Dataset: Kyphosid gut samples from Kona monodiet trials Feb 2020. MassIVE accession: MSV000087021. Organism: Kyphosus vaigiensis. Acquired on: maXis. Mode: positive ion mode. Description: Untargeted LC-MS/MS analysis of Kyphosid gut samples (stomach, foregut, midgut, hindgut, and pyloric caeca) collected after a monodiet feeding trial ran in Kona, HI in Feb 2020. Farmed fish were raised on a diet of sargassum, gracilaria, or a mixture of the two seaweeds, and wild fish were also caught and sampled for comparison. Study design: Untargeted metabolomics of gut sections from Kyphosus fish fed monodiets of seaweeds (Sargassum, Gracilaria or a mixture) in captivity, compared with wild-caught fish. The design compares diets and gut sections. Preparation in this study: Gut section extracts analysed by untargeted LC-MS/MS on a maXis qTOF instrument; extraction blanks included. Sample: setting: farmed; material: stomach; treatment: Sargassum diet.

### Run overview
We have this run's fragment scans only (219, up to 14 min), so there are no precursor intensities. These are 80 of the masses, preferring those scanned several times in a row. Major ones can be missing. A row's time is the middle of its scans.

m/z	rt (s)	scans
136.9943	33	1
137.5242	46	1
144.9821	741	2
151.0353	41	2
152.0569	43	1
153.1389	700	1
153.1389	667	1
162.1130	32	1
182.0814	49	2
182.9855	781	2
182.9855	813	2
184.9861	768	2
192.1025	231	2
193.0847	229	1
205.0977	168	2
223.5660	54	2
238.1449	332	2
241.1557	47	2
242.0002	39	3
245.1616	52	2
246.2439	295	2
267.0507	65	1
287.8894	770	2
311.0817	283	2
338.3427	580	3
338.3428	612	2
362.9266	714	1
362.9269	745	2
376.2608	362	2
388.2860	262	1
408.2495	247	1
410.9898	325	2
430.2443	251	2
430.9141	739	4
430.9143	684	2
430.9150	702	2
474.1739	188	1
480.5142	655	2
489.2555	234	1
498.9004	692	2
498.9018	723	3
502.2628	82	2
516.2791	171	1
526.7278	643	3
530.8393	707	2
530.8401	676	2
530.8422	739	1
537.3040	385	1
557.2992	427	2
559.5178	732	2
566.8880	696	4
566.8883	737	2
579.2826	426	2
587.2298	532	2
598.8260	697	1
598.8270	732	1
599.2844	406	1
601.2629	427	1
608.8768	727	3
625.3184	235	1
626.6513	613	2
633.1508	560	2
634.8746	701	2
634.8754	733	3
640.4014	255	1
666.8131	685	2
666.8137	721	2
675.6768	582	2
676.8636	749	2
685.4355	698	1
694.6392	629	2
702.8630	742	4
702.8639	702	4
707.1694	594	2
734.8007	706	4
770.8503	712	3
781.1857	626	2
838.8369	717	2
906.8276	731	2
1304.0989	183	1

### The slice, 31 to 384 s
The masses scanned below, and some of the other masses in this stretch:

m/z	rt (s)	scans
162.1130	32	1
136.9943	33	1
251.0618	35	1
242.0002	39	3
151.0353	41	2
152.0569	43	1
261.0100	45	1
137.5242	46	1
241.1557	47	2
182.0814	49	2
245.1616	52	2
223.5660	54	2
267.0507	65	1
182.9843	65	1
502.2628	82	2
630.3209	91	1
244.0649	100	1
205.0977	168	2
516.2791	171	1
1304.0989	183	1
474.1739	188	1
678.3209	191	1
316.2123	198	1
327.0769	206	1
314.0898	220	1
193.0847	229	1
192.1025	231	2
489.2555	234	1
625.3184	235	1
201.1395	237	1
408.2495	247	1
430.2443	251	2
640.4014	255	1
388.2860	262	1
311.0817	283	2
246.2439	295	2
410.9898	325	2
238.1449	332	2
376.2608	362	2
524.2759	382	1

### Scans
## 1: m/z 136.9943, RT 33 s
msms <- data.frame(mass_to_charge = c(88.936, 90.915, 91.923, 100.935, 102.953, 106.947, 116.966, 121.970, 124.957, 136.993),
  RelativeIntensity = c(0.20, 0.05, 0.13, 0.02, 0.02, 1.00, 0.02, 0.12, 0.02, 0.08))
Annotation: Reads as inorganic or metal-containing ion. Estimated probability 0.80.

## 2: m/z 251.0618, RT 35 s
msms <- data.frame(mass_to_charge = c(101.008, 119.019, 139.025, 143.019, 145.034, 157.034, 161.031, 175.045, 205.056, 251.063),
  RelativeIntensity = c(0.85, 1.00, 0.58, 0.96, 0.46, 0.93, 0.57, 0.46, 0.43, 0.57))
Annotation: Neutral losses: CH2O2 to 205.056, C5H8O4 to 119.019. Formula: undetermined. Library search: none.

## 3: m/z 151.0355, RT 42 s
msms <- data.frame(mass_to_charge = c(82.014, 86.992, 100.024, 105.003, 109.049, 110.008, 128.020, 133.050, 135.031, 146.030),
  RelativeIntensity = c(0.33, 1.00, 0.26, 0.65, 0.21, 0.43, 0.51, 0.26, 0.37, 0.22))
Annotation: Formula: undetermined. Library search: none.

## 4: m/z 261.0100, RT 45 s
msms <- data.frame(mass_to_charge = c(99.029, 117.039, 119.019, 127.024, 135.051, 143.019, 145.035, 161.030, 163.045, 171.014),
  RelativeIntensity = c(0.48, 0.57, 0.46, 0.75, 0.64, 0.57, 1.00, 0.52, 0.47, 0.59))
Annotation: Formula: undetermined. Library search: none.

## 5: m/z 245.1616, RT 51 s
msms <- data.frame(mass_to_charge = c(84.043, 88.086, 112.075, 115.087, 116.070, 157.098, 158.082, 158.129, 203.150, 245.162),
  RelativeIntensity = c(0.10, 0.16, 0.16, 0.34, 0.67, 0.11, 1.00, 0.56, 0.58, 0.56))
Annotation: Best ion formula, uncertain: C10H21N4O3+. Estimated probability 0.53. Likely class: Carboxylic acids and derivatives.
Peaks: 245.162 = C10H21N4O3+ precursor; 203.150 = C8H19N4O2+ (C2H2O lost); 158.129 = C7H16N3O+ (C3H5NO2 lost); 158.082 = C7H12NO3+ (C3H9N3 lost); 157.098 = C7H13N2O2+ (C3H8N2O lost); 116.070 = C5H10NO2+ (C5H11N3O lost); 115.087 = C5H11N2O+ (C5H10N2O2 lost); 112.075 = C6H10NO+ (C4H11N3O2 lost); 88.086 = C3H10N3+ (C7H11NO3 lost)

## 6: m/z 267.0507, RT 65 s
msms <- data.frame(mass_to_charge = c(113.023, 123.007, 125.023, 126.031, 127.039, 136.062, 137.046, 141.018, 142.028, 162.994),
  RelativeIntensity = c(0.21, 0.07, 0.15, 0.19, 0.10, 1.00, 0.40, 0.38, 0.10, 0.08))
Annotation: Neutral losses: C2H8NO4P to 126.031. Small ions: 113.023 C5H5O3+. Formula: undetermined. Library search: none.

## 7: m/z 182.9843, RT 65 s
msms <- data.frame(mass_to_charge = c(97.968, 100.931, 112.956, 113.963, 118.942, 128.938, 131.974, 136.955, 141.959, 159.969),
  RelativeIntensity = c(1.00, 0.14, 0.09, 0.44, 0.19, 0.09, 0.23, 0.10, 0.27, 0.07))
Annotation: Reads as inorganic or metal-containing ion. Estimated probability 0.80.

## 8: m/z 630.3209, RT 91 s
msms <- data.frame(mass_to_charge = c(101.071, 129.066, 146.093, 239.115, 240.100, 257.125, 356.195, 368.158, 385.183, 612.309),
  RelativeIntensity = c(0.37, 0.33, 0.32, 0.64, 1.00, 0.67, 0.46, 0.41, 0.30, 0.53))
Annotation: Neutral losses: H2O to 612.309. Small ions: 129.066 C5H9N2O2+, 101.071 C4H9N2O+. Tentative formulas, best first: C31H42F2N7O5+ 0.47; C34H41FN7O4+ 0.47. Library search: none.

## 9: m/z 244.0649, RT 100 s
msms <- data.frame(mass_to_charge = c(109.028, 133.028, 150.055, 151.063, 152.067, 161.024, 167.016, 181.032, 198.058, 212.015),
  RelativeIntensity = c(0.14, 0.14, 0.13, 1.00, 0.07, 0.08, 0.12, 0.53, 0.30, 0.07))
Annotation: Tentative formulas, best first: C10H14NO4S+ 0.64. The first would be C10H13NO4S as [M+H]+. Assuming C10H14NO4S+: peaks explained: 198.058 C9H12NO2S+, 181.032 C9H9O2S+, 167.016 C8H7O2S+, 161.024 C9H5O3+, 150.055 C8H8NO2+, 133.028 C8H5O2+, 109.028 C6H5O2+. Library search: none.

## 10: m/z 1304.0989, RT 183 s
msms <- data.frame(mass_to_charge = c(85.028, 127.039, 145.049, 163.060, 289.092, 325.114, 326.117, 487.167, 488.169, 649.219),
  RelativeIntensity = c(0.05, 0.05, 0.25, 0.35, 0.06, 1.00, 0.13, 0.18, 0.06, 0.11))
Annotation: Small ions: 127.039 C6H7O3+, 85.028 C4H5O2+. Formula: undetermined. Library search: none.

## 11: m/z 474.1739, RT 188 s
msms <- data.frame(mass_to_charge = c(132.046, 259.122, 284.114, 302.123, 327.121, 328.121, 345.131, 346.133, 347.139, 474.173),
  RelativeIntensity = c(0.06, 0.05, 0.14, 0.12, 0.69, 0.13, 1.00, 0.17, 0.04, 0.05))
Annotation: Likely Folinic acid, Nc1nc(=O)c2c([nH]1)NCC(CNc1ccc(C(=O)NC(CCC(=O)O)C(=O)O)cc1)N2C=O (C20H23N7O7, [M+H]+). Estimated probability 0.75. Likely class: Carboxylic acids and derivatives.
Peaks: 474.173 = C20H24N7O7+ precursor; 345.131 = C15H17N6O4+ (C5H7NO3 lost); 328.121 = C19H14N5O+; 302.123 = C13H20NO7+ (C7H4N6 lost)
Possible structures for C20H23N7O7 [M+H]+ (probability): Folinic acid, Nc1nc(=O)c2c([nH]1)NCC(CNc1ccc(C(=O)NC(CCC(=O)O)C(=O)O)cc1)N2C=O, p=0.75; CN1C(=O)c2nc(N)nc(=O)n2CC1CNc1ccc(C(=O)NC(CCC(=O)O)C(=O)O)cc1, p=0.05; 10-Formyltetrahydrofolate, Nc1nc2c(c(=O)[nH]1)NC(CN(C=O)c1ccc(C(=O)NC(CCC(=O)O)C(=O)O)cc1)CN2, p=0.03; none of these, p=0.17

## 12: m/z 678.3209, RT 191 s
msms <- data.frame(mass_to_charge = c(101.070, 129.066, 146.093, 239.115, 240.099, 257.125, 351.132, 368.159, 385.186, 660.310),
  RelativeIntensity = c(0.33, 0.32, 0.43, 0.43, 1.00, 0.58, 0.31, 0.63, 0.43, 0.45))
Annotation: Neutral losses: H2O to 660.310. Small ions: 129.066 C5H9N2O2+, 101.070 C4H9N2O+. Tentative formulas, best first: C37H48N3O7S+ 0.16. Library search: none.

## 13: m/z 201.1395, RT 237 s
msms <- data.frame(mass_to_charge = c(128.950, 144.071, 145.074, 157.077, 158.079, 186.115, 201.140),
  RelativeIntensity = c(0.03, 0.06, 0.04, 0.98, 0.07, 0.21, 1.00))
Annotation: Best ion formula, uncertain: C13H17N2+. Estimated probability 0.52.
Peaks: 201.140 = C13H17N2+ precursor; 186.115 = C12H14N2+•; 157.077 = C10H9N2+ (C3H8 lost)
Possible structures for C13H16N2 [M+H]+ (probability): 4a-methyl-2,3,4,5-tetrahydro-1H-phenazine, CC12CCCCC1=Nc1ccccc1N2, p=0.11; none of these, p=0.89

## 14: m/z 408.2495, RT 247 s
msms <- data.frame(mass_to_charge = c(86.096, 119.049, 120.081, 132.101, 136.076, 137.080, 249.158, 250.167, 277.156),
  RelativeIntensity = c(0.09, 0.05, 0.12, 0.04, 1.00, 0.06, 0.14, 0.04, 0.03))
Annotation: [M+H]+ of C21H33N3O5; a weak lead is Tyr-Leu-Ile, CCC(C)C(NC(=O)C(CC(C)C)NC(=O)C(N)Cc1ccc(O)cc1)C(=O)O or something close to it. Estimated probability 0.52.
Peaks: 136.076 = C8H10NO+; 120.081 = C8H10N+; 119.049 = C8H7O+; 86.096 = C5H12N+
Possible structures for C21H33N3O5 [M+H]+ (probability): Tyr-Leu-Leu, CC(C)CC(NC(=O)C(CC(C)C)NC(=O)C(N)Cc1ccc(O)cc1)C(=O)O, p=0.04; Tyr-Leu-Ile, CCC(C)C(NC(=O)C(CC(C)C)NC(=O)C(N)Cc1ccc(O)cc1)C(=O)O, p=0.04; Neurotensin 11-13, CCC(C)C(NC(=O)C(N)Cc1ccc(O)cc1)C(=O)NC(CC(C)C)C(=O)O, p=0.03; Leu-Tyr-Ile, CCC(C)C(NC(=O)C(Cc1ccc(O)cc1)NC(=O)C(N)CC(C)C)C(=O)O, p=0.03; none of these, p=0.86

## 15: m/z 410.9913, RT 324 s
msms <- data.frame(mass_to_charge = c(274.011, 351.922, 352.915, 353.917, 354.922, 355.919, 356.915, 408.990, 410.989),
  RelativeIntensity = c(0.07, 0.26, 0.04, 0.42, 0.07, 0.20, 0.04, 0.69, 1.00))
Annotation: Reads as inorganic or metal-containing ion. Estimated probability 0.80.

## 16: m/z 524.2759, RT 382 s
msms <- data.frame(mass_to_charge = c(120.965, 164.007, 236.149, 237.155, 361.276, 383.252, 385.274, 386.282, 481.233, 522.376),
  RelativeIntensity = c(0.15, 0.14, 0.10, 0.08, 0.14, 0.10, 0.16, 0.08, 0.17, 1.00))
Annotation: Formula: undetermined. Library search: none.

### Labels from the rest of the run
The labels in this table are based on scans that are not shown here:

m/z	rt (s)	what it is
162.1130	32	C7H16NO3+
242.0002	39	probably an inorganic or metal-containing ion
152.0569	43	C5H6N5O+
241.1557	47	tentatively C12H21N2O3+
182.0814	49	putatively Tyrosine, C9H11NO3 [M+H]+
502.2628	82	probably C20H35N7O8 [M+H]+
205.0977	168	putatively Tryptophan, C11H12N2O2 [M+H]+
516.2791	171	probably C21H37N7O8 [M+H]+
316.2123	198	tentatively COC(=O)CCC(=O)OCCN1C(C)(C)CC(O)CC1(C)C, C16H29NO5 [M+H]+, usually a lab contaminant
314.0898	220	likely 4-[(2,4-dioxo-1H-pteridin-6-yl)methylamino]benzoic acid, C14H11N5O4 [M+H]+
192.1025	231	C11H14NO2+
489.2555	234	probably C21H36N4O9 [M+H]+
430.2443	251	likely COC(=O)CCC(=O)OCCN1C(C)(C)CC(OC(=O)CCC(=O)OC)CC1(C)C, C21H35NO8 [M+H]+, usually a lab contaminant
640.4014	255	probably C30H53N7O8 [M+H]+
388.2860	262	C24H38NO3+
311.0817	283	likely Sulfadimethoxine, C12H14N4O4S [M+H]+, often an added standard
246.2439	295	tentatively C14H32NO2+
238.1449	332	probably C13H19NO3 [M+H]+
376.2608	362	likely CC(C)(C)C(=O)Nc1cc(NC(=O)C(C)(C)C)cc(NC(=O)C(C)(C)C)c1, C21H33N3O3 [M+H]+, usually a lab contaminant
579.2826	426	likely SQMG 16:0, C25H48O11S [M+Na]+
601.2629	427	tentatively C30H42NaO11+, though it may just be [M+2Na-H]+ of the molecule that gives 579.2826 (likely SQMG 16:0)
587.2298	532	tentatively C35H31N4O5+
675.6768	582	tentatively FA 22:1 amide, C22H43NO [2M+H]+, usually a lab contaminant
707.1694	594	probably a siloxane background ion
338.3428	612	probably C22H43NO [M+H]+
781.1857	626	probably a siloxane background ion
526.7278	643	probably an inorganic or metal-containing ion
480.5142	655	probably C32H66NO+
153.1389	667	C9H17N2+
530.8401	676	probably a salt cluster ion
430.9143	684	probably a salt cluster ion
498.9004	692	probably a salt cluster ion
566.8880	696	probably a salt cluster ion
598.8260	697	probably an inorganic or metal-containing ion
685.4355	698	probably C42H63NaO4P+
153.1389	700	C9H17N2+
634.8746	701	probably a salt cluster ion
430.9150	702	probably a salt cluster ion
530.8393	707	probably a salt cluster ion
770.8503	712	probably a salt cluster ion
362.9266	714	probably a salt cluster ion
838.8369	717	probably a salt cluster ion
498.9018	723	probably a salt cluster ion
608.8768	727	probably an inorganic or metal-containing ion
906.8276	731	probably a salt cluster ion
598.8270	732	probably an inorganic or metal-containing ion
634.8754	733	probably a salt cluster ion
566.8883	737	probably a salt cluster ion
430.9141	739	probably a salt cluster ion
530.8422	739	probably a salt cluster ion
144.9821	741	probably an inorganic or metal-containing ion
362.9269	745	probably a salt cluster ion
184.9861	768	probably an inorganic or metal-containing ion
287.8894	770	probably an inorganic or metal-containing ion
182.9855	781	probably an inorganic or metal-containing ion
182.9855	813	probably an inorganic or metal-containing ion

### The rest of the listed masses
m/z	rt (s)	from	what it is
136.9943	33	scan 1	probably an inorganic or metal-containing ion
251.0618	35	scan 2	not assigned
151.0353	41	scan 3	not assigned
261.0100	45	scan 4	not assigned
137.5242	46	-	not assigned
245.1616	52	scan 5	tentatively C10H21N4O3+
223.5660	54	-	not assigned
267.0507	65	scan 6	not assigned
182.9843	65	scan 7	probably an inorganic or metal-containing ion
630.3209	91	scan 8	not assigned
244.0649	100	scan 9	not assigned
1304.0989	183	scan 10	not assigned
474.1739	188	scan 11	likely Folinic acid, C20H23N7O7 [M+H]+
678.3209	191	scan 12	not assigned
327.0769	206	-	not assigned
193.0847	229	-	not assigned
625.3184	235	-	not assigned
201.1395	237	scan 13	tentatively C13H17N2+
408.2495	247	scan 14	tentatively Tyr-Leu-Ile or an isomer, C21H33N3O5 [M+H]+
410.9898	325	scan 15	probably an inorganic or metal-containing ion
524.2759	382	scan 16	not assigned
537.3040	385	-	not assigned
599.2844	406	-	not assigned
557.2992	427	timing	probably [M+H]+ of the molecule that gives 579.2826 (likely SQMG 16:0)
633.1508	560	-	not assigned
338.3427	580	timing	probably [M+H]+ of the molecule that gives 675.6768 (tentatively FA 22:1 amide), usually a lab contaminant
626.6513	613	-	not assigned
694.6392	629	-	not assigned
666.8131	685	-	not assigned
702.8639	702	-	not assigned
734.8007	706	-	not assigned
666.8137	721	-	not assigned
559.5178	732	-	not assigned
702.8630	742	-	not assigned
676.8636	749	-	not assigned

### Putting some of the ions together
- At 426 s, 2 masses probably come from one molecule, likely SQMG 16:0 (C25H48O11S): 579.2826 [M+Na]+ and 557.2992 [M+H]+.
- At 582 s, 2 masses probably come from one molecule, tentatively FA 22:1 amide (C22H43NO), usually a lab contaminant: 675.6768 [2M+H]+ and 338.3427 [M+H]+.